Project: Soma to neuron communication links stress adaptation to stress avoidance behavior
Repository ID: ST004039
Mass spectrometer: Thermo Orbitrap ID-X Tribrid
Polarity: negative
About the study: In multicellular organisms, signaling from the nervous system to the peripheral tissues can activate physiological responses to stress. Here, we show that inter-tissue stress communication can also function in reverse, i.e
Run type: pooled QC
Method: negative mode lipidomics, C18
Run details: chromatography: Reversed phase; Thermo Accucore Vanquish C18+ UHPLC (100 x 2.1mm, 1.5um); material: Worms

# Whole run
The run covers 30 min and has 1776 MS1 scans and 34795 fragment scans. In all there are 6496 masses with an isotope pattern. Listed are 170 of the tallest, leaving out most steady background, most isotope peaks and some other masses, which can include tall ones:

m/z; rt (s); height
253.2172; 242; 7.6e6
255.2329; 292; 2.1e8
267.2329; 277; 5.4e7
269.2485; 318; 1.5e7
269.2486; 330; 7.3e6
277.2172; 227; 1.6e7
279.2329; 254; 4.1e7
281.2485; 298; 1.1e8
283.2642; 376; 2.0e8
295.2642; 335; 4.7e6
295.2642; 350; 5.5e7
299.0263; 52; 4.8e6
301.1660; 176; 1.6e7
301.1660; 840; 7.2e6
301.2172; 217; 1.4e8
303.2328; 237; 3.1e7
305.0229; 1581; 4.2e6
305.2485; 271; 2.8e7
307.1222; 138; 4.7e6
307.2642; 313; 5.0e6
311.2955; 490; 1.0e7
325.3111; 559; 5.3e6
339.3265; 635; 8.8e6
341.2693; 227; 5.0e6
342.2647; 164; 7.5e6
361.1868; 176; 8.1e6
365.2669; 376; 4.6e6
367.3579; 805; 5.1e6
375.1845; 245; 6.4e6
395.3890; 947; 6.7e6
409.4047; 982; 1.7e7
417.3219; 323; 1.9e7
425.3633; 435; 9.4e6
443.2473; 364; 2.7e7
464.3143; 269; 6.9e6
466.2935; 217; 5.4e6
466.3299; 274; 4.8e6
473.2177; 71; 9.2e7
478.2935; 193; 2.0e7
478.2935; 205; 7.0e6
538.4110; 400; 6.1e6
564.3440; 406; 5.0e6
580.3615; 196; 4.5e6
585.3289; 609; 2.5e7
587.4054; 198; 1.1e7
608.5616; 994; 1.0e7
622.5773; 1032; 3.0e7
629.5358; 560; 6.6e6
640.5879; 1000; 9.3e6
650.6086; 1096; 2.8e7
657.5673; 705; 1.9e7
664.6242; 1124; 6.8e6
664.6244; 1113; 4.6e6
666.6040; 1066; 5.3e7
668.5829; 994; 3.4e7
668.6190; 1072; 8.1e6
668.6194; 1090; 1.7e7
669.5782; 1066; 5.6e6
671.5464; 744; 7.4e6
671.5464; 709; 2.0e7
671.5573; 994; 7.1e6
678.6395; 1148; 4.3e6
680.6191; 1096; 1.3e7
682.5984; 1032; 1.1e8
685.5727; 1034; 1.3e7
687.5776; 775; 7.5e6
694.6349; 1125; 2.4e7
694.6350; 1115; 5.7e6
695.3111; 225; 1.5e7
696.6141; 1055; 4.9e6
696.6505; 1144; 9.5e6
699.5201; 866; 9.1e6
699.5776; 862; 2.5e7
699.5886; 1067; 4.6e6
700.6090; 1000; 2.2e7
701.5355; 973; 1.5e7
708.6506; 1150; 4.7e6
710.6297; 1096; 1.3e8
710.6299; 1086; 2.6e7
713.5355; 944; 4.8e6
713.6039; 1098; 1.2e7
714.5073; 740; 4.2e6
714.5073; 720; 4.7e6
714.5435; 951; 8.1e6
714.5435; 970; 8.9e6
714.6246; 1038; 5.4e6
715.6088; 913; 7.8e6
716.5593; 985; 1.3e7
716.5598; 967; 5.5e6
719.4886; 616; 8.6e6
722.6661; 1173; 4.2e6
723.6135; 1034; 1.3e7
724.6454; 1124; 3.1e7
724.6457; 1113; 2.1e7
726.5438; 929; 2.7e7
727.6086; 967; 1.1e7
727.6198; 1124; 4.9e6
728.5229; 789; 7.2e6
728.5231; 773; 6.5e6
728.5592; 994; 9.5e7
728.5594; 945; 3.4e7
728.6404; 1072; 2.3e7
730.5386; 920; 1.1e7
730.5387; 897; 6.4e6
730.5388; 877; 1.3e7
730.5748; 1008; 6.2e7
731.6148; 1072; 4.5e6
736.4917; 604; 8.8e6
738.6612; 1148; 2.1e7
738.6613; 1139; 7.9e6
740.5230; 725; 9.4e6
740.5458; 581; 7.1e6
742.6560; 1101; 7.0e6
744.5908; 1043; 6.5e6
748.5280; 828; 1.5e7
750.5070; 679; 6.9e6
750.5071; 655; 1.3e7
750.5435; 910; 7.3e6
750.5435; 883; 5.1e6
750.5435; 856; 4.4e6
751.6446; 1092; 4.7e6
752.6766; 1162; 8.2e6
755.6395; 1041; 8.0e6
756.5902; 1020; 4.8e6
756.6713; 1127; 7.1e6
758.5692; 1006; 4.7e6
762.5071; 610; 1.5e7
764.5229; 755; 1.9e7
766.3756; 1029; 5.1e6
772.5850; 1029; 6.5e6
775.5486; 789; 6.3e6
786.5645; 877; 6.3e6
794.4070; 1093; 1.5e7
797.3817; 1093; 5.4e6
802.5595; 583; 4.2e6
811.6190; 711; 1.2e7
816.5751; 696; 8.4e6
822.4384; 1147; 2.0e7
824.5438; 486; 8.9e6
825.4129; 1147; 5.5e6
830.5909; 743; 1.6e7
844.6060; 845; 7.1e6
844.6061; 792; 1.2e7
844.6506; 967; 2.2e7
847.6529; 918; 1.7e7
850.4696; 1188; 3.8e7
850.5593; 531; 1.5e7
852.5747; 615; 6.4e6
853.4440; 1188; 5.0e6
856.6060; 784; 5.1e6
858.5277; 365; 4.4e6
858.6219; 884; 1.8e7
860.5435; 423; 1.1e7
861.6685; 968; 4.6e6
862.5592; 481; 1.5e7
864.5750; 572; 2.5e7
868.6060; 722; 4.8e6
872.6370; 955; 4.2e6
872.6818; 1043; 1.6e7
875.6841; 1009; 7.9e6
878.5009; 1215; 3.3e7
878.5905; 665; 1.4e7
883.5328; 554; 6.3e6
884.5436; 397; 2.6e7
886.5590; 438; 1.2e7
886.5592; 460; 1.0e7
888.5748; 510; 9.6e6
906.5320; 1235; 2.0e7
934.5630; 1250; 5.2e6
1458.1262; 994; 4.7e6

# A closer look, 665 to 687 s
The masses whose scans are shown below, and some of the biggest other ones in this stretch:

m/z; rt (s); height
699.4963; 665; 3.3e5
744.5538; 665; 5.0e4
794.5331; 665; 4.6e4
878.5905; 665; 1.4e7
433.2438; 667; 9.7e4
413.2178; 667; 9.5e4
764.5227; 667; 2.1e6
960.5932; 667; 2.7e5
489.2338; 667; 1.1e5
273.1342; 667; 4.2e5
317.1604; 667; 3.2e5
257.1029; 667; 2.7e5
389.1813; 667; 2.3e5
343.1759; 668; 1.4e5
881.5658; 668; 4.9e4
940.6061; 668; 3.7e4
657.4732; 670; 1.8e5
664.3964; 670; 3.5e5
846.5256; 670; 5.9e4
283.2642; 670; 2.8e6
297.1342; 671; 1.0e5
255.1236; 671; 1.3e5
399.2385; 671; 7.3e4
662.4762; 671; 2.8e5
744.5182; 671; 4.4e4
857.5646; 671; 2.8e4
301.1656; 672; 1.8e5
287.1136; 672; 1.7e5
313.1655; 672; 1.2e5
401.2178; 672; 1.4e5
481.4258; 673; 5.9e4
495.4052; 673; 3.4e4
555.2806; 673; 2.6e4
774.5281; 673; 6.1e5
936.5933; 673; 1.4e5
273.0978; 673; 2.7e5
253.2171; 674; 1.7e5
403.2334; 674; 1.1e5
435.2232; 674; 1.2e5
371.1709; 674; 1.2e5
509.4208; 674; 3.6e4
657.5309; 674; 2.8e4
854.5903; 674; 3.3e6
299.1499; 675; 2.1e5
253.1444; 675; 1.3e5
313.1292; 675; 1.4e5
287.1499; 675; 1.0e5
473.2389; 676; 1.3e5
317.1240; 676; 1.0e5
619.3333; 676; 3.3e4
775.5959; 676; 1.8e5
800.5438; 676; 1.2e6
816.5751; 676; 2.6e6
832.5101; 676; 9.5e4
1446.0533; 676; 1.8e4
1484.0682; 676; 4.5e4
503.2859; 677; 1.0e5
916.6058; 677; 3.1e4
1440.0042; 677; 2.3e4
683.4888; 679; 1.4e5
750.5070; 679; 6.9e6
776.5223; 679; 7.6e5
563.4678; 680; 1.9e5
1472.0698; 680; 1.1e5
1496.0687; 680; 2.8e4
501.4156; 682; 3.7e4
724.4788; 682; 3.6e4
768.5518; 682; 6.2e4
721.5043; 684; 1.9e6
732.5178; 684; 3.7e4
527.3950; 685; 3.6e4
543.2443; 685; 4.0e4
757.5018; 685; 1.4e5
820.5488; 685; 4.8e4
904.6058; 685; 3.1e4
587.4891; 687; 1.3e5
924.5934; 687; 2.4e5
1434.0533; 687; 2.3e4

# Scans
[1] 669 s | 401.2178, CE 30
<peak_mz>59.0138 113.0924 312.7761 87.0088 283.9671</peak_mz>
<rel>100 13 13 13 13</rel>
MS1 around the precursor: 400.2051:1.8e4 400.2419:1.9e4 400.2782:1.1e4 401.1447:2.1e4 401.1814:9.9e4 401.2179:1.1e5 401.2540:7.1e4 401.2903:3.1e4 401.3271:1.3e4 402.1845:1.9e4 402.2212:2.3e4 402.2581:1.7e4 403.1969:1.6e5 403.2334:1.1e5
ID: Ion formula C20H33O8-; adduct and structure open. (p = 0.99)

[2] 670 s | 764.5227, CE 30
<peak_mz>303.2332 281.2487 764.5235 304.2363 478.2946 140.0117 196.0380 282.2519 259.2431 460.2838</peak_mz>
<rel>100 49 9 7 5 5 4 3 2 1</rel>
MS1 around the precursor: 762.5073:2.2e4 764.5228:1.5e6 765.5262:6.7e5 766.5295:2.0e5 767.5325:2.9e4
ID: Lipid: PE 18:1_20:4 (C43H76NO8P, [M-H]-).

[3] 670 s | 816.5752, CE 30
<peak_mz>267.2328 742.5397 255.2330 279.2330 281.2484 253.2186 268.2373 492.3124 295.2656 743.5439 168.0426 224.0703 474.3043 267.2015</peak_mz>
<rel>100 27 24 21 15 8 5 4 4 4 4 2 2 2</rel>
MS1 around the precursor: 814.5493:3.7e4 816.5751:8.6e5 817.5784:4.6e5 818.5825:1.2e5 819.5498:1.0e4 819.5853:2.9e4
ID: Fragments are those of a phosphatidylcholine. Mass fits PC 17:1_17:1, C42H80NO8P, as [M+CH3COO]-. Chain lengths come from the fragments; sn-positions and double-bond positions are open.

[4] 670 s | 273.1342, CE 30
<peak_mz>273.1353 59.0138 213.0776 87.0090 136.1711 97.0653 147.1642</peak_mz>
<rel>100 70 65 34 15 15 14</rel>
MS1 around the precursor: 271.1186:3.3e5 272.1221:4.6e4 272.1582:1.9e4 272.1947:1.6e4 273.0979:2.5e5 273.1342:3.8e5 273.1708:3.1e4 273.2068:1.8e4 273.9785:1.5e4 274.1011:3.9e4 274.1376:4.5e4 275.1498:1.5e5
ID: Ion formula C13H21O6-; adduct and structure open. (p = 1.00)

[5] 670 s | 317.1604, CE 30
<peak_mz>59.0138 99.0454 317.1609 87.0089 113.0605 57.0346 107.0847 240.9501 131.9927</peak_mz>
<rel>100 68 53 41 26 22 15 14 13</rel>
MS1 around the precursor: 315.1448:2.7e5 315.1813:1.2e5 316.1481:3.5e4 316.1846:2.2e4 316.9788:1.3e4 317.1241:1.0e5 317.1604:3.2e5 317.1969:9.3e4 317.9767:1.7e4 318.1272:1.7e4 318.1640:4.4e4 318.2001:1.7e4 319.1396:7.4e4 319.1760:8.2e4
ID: Ion formula C15H25O7-; adduct and structure open. (p = 0.92)

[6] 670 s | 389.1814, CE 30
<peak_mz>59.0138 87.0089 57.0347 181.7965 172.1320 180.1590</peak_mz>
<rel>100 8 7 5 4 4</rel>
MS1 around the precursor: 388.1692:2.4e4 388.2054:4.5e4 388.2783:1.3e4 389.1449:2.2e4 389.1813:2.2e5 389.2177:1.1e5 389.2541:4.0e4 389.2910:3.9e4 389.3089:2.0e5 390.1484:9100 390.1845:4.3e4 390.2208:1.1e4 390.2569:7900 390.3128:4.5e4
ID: Ion formula C18H29O9-; adduct and structure open. (p = 0.99)

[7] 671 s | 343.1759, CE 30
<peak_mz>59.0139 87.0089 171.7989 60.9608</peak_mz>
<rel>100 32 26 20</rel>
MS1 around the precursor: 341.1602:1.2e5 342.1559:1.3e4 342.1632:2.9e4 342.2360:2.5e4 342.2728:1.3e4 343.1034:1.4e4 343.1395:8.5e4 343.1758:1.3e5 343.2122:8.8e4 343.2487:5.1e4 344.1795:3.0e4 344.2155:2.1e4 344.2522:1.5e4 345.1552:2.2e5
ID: Ion formula C17H27O7-; adduct and structure open. (p = 0.94)

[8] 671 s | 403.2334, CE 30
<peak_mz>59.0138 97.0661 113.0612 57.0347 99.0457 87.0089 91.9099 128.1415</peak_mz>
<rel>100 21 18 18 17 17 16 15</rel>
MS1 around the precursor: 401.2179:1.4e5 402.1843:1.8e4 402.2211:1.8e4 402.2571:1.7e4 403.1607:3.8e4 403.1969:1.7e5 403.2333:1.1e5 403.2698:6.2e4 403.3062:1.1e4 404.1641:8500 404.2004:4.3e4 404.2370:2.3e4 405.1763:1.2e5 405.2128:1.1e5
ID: Ion formula C20H35O8-; adduct and structure open. (p = 0.98)

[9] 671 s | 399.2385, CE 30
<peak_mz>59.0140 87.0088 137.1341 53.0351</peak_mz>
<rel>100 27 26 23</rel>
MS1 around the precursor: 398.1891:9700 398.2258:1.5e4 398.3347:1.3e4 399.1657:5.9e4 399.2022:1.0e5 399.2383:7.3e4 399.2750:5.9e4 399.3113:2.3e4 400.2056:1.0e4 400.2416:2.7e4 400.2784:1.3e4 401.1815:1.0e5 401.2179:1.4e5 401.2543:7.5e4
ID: Ion formula C21H35O7-; adduct and structure open. (p = 0.94)

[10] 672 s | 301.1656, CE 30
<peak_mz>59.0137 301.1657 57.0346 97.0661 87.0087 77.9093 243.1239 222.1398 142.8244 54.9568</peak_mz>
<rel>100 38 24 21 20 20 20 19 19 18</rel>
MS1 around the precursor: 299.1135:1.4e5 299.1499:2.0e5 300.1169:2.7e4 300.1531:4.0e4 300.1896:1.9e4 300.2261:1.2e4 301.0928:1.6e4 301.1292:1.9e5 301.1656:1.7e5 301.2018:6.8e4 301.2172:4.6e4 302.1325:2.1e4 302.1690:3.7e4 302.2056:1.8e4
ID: Ion formula C15H25O6-; adduct and structure open. (p = 1.00)

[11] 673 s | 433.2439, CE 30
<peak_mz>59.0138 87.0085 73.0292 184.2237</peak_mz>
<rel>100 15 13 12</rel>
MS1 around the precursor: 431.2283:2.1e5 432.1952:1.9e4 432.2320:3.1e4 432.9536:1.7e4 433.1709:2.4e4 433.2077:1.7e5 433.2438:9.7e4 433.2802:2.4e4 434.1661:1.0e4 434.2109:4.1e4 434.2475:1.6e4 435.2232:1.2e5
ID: Ion formula C21H37O9-; adduct and structure open. (p = 0.97)

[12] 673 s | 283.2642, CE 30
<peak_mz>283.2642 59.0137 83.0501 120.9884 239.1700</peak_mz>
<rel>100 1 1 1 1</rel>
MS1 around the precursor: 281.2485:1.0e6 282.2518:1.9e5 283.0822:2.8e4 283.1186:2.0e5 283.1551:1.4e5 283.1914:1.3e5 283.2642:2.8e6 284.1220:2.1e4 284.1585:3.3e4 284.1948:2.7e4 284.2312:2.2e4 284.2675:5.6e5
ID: Ion formula C18H35O2-; adduct and structure open. May be an in-source fragment. (p = 0.96)

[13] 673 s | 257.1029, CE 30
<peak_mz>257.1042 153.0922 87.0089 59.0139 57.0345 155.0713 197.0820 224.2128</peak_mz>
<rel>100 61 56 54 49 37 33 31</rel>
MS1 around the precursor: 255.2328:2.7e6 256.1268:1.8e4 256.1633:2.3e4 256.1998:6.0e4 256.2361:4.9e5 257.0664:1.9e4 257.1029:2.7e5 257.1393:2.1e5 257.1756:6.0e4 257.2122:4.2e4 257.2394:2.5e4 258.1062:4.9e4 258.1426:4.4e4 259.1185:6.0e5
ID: Ion formula C12H17O6-; adduct and structure open. (p = 0.99)

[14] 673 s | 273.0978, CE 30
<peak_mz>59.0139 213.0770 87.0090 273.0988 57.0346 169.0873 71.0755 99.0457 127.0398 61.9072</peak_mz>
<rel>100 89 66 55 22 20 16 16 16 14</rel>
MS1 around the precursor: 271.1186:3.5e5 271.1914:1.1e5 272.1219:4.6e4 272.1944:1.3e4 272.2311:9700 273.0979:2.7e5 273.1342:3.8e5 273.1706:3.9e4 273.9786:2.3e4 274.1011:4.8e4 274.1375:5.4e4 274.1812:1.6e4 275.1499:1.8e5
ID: Ion formula C12H17O7-; adduct and structure open. (p = 0.99)

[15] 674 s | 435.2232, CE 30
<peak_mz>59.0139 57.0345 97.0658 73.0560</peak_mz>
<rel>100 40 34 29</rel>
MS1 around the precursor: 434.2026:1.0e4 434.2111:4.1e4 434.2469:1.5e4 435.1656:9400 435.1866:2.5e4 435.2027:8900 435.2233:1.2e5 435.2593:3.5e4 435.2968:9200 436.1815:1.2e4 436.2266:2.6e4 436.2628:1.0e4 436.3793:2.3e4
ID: Best ion formula, uncertain: C20H35O10-. (p = 0.74)

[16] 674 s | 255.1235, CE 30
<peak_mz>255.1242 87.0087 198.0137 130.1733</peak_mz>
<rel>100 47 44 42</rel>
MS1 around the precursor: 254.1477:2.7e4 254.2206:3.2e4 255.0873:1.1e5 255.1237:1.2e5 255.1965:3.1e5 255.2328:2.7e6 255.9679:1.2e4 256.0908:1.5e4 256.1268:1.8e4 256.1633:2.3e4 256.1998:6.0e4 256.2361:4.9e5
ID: Best ion formula, uncertain: C13H19O5-. The spectrum may be mixed.

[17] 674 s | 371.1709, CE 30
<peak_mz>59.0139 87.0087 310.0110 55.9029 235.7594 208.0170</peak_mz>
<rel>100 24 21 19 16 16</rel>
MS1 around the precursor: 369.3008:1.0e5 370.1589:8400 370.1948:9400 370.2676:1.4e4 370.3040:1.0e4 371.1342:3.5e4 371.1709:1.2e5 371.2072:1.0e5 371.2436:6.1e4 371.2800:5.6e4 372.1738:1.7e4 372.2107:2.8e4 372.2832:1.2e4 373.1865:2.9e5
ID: Ion formula C18H27O8-; adduct and structure open. This scan alone may not settle the call. (p = 0.97) The spectrum may be mixed.

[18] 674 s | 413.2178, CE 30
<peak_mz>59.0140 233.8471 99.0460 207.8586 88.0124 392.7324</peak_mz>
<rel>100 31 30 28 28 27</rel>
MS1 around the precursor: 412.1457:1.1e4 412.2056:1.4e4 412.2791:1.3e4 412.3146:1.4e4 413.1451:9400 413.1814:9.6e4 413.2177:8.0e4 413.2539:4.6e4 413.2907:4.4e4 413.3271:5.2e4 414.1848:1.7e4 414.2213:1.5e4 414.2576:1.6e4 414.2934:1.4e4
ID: Best ion formula, uncertain: C21H33O8-. This scan alone may not settle the call. (p = 0.88) The spectrum may be mixed.

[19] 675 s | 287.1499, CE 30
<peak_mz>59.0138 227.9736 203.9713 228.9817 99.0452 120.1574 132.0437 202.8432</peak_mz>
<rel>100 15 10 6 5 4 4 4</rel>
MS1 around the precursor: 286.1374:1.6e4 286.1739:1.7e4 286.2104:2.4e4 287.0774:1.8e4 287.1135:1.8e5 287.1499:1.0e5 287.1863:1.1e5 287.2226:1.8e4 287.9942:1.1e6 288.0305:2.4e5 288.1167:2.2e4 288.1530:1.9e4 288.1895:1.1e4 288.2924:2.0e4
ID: Best ion formula, uncertain: C14H23O6-. (p = 0.57) The spectrum may be mixed.

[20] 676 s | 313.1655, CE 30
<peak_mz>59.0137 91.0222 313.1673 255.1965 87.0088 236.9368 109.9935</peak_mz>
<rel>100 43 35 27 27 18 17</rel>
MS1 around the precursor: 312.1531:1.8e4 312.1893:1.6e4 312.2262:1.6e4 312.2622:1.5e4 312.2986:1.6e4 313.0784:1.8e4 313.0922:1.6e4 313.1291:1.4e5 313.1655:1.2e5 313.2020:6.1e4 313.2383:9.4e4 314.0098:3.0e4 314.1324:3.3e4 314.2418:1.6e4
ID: Best ion formula, uncertain: C16H25O6-. This scan alone may not settle the call. (p = 0.80) The spectrum may be mixed.

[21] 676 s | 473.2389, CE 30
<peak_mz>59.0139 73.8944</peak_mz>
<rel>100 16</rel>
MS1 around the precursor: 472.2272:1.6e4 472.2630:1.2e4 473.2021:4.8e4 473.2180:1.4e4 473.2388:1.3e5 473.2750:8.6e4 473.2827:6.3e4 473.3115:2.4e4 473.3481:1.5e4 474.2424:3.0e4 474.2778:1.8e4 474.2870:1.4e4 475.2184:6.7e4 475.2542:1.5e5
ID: Best ion formula, uncertain: C23H37O10-. This ion alone may not settle the call. (p = 0.85) The spectrum may be mixed.

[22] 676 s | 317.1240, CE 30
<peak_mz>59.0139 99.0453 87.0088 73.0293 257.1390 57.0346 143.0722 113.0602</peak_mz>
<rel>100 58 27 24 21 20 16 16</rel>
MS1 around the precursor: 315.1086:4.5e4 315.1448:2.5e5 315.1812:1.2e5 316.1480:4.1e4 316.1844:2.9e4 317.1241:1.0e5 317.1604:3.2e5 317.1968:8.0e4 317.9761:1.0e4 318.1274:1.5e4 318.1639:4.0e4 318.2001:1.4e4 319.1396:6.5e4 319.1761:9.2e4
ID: Best ion formula, uncertain: C14H21O8-. (p = 0.57) The spectrum may be mixed.

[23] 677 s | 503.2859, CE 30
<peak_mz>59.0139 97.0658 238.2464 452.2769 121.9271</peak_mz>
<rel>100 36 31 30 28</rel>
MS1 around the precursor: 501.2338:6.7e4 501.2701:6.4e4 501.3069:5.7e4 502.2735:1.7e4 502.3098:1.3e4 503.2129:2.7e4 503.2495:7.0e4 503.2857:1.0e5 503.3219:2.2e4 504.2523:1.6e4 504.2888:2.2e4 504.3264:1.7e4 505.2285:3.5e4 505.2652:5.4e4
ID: Best ion formula, uncertain: C25H43O10-. This ion alone may not settle the call. (p = 0.70) The spectrum may be mixed.

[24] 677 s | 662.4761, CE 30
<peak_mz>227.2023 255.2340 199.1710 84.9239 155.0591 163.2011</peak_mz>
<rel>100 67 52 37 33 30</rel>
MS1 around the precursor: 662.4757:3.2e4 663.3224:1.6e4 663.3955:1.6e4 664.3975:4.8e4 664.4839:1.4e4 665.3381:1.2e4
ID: Tentatively CCCCCCCCCCCCCCC(=O)OCC(COP(=O)(O)OCCCN)OC(=O)CCCCCCCCCCCCC or a related isomer (C35H70NO8P, [M-H]-). (p = 0.51) Class: Glycerophospholipids.

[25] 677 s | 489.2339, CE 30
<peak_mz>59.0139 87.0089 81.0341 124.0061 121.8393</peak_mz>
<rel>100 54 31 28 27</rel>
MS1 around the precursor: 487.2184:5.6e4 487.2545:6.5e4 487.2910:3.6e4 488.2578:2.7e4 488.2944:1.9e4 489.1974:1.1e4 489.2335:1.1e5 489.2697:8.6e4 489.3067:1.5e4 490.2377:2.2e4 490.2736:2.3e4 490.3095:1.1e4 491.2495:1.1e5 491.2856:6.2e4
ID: Best ion formula, uncertain: C23H37O11-. This scan alone may not settle the call. (p = 0.81) The spectrum may be mixed.

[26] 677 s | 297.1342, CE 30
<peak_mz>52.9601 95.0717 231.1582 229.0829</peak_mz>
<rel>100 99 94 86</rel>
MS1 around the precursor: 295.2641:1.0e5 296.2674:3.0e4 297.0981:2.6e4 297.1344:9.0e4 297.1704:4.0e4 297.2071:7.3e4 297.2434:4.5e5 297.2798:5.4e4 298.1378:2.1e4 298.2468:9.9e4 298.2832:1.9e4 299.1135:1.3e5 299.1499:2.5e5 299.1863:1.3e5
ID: Best ion formula, uncertain: C15H21O6-. This scan alone may not settle the call. The spectrum may be mixed.

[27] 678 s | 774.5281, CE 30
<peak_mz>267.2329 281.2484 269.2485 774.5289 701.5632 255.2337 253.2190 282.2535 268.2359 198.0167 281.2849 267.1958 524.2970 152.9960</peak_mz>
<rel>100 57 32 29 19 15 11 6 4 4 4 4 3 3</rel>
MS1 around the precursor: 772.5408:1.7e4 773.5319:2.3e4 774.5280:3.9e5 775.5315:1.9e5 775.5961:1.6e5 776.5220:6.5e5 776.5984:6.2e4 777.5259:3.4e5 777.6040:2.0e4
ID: C41H77NO10P-; most likely C41H78NO10P as [M-H]-. No structure assigned. (p = 0.71) Class: Glycerophospholipids.

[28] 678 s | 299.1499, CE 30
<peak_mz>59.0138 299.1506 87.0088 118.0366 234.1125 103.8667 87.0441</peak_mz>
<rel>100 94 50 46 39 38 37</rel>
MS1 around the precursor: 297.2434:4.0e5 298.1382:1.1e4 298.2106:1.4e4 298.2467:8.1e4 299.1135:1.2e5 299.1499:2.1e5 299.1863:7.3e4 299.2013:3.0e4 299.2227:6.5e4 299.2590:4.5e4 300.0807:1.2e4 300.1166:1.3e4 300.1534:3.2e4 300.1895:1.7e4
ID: Ion formula C15H23O6-; adduct and structure open. This scan alone may not settle the call. The spectrum may be mixed.

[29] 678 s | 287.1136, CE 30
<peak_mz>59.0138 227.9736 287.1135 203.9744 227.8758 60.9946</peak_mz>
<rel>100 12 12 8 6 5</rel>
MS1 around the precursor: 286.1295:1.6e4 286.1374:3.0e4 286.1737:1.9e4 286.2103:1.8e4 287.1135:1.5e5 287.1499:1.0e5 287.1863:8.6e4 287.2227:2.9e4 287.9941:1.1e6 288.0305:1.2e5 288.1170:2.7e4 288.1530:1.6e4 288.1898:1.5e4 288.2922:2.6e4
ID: Best ion formula, uncertain: C13H19O7-. (p = 0.56) The spectrum may be mixed.

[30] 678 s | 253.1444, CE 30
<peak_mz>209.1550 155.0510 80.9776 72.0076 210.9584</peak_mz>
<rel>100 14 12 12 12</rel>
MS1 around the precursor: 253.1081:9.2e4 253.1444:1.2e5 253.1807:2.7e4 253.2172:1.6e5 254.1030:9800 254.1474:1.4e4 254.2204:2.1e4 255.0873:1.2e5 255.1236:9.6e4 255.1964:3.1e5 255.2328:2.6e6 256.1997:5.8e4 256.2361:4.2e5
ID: Neutral losses: CO2 to 209.1550. C14H21O4-; most likely C14H22O4 as [M-H]-. No structure assigned. (p = 0.77) The spectrum may be mixed.
Possible structures for C14H22O4 [M-H]- (probability):
- C=C1C(=O)OC(CCCCCCCC)C1C(=O)O, p=26%
- not listed, p=74%

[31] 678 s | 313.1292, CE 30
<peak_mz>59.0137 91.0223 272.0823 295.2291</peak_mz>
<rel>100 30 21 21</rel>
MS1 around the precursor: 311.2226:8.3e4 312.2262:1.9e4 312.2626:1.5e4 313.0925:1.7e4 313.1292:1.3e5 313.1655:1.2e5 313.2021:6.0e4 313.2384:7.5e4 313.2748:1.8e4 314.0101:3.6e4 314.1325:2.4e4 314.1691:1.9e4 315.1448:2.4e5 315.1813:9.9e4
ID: Best ion formula, uncertain: C15H21O7-. This scan alone may not settle the call. (p = 0.83) The spectrum may be mixed.

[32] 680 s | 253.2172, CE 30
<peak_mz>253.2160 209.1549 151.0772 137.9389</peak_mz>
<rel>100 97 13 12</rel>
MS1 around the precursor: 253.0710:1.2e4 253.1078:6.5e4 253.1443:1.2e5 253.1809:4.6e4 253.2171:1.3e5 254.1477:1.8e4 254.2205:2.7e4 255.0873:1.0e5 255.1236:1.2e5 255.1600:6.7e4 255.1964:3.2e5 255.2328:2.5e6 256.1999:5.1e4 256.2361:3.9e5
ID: Ion formula C16H29O2-; adduct and structure open. May be an in-source fragment. (p = 1.00)

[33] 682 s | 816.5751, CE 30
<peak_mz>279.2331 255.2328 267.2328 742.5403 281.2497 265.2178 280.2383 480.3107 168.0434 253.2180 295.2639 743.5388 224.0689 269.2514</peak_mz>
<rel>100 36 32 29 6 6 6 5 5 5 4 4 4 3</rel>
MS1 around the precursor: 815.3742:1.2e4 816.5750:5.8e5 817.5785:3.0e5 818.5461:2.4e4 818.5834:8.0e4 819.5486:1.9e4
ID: Lipid: PC 34:2 (C42H80NO8P, [M+CH3COO]-).

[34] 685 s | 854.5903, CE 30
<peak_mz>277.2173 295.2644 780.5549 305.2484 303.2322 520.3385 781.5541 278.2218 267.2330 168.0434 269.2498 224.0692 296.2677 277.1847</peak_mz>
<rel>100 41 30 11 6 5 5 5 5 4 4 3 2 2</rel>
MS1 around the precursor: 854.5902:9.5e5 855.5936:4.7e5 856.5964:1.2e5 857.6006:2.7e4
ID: Lipid: PC 18:3_19:1 (C45H82NO8P, [M+CH3COO]-).

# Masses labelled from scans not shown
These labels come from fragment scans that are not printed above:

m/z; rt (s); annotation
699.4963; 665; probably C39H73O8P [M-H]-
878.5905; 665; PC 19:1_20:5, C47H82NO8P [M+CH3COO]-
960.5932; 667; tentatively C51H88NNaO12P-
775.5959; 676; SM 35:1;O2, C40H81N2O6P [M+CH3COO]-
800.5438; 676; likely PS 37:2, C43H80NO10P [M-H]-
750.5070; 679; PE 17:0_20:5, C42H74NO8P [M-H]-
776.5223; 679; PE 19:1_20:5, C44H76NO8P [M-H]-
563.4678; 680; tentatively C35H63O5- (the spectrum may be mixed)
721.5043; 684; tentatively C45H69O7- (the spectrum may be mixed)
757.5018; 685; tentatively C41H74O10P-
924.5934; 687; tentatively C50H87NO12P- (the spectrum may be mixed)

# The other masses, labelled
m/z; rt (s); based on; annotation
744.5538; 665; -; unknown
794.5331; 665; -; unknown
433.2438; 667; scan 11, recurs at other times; C21H37O9- (perhaps background, or a peak's tail)
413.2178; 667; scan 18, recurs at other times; tentatively C21H33O8- (the spectrum may be mixed) (perhaps background, or a peak's tail)
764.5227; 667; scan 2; PE 18:1_20:4, C43H76NO8P [M-H]-
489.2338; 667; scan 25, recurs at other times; tentatively C23H37O11- (the spectrum may be mixed) (perhaps background, or a peak's tail)
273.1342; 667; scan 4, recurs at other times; C13H21O6- (perhaps background, or a peak's tail)
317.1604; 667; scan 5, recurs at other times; C15H25O7- (perhaps background, or a peak's tail)
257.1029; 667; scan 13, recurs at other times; C12H17O6- (perhaps background, or a peak's tail)
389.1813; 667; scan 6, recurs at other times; C18H29O9- (perhaps background, or a peak's tail)
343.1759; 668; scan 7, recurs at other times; C17H27O7- (perhaps background, or a peak's tail)
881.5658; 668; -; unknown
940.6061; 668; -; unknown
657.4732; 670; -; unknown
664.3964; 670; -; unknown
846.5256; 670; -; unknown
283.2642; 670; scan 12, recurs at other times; C18H35O2- (perhaps background, or a peak's tail)
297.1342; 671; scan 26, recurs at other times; tentatively C15H21O6- (the spectrum may be mixed) (perhaps background, or a peak's tail)
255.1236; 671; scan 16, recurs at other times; tentatively C13H19O5- (the spectrum may be mixed) (perhaps background, or a peak's tail)
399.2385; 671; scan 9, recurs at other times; C21H35O7- (perhaps background, or a peak's tail)
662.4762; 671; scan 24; tentatively CCCCCCCCCCCCCCC(=O)OCC(COP(=O)(O)OCCCN)OC(=O)CCCCCCCCCCCCC or an isomer, C35H70NO8P [M-H]-
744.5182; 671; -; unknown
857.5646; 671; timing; probably [M+NO3]- of the molecule that gives 854.5903 (PC 18:3_19:1)
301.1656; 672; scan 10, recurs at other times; C15H25O6- (perhaps background, or a peak's tail)
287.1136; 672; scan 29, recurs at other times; tentatively C13H19O7- (the spectrum may be mixed) (perhaps background, or a peak's tail)
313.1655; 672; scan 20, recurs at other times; tentatively C16H25O6- (the spectrum may be mixed) (perhaps background, or a peak's tail)
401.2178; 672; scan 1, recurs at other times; C20H33O8- (perhaps background, or a peak's tail)
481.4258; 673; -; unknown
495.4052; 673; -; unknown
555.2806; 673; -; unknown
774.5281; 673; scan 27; probably C41H78NO10P [M-H]-
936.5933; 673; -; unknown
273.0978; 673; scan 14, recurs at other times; C12H17O7- (perhaps background, or a peak's tail)
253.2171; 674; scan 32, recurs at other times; C16H29O2- (perhaps background, or a peak's tail)
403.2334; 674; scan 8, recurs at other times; C20H35O8- (perhaps background, or a peak's tail)
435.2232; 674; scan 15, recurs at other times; tentatively C20H35O10- (perhaps background, or a peak's tail)
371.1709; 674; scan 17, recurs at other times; probably C18H27O8- (the spectrum may be mixed) (perhaps background, or a peak's tail)
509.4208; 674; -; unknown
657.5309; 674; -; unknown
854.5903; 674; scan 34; PC 18:3_19:1, C45H82NO8P [M+CH3COO]-
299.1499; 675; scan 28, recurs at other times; probably C15H23O6- (the spectrum may be mixed) (perhaps background, or a peak's tail)
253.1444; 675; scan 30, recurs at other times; probably C14H22O4 [M-H]- (the spectrum may be mixed) (perhaps background, or a peak's tail)
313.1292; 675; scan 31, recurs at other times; tentatively C15H21O7- (the spectrum may be mixed) (perhaps background, or a peak's tail)
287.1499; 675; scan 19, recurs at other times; tentatively C14H23O6- (the spectrum may be mixed) (perhaps background, or a peak's tail)
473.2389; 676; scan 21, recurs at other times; tentatively C23H37O10- (the spectrum may be mixed) (perhaps background, or a peak's tail)
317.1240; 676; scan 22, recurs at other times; tentatively C14H21O8- (the spectrum may be mixed) (perhaps background, or a peak's tail)
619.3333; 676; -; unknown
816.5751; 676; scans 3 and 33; PC 17:1_17:1, C42H80NO8P [M+CH3COO]-
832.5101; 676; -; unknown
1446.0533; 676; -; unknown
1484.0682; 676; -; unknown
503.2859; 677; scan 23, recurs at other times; tentatively C25H43O10- (the spectrum may be mixed) (perhaps background, or a peak's tail)
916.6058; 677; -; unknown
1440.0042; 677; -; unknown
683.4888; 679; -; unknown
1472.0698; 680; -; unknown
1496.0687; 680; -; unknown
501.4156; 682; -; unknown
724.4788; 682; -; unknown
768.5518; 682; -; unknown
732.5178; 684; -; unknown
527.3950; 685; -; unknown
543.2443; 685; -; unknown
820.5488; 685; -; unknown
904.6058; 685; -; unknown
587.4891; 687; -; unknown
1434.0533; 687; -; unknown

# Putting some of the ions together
- At 674 s, 2 masses probably come from one molecule, PC 18:3_19:1 (C45H82NO8P): 854.5903 [M+CH3COO]- and 857.5646 [M+NO3]-.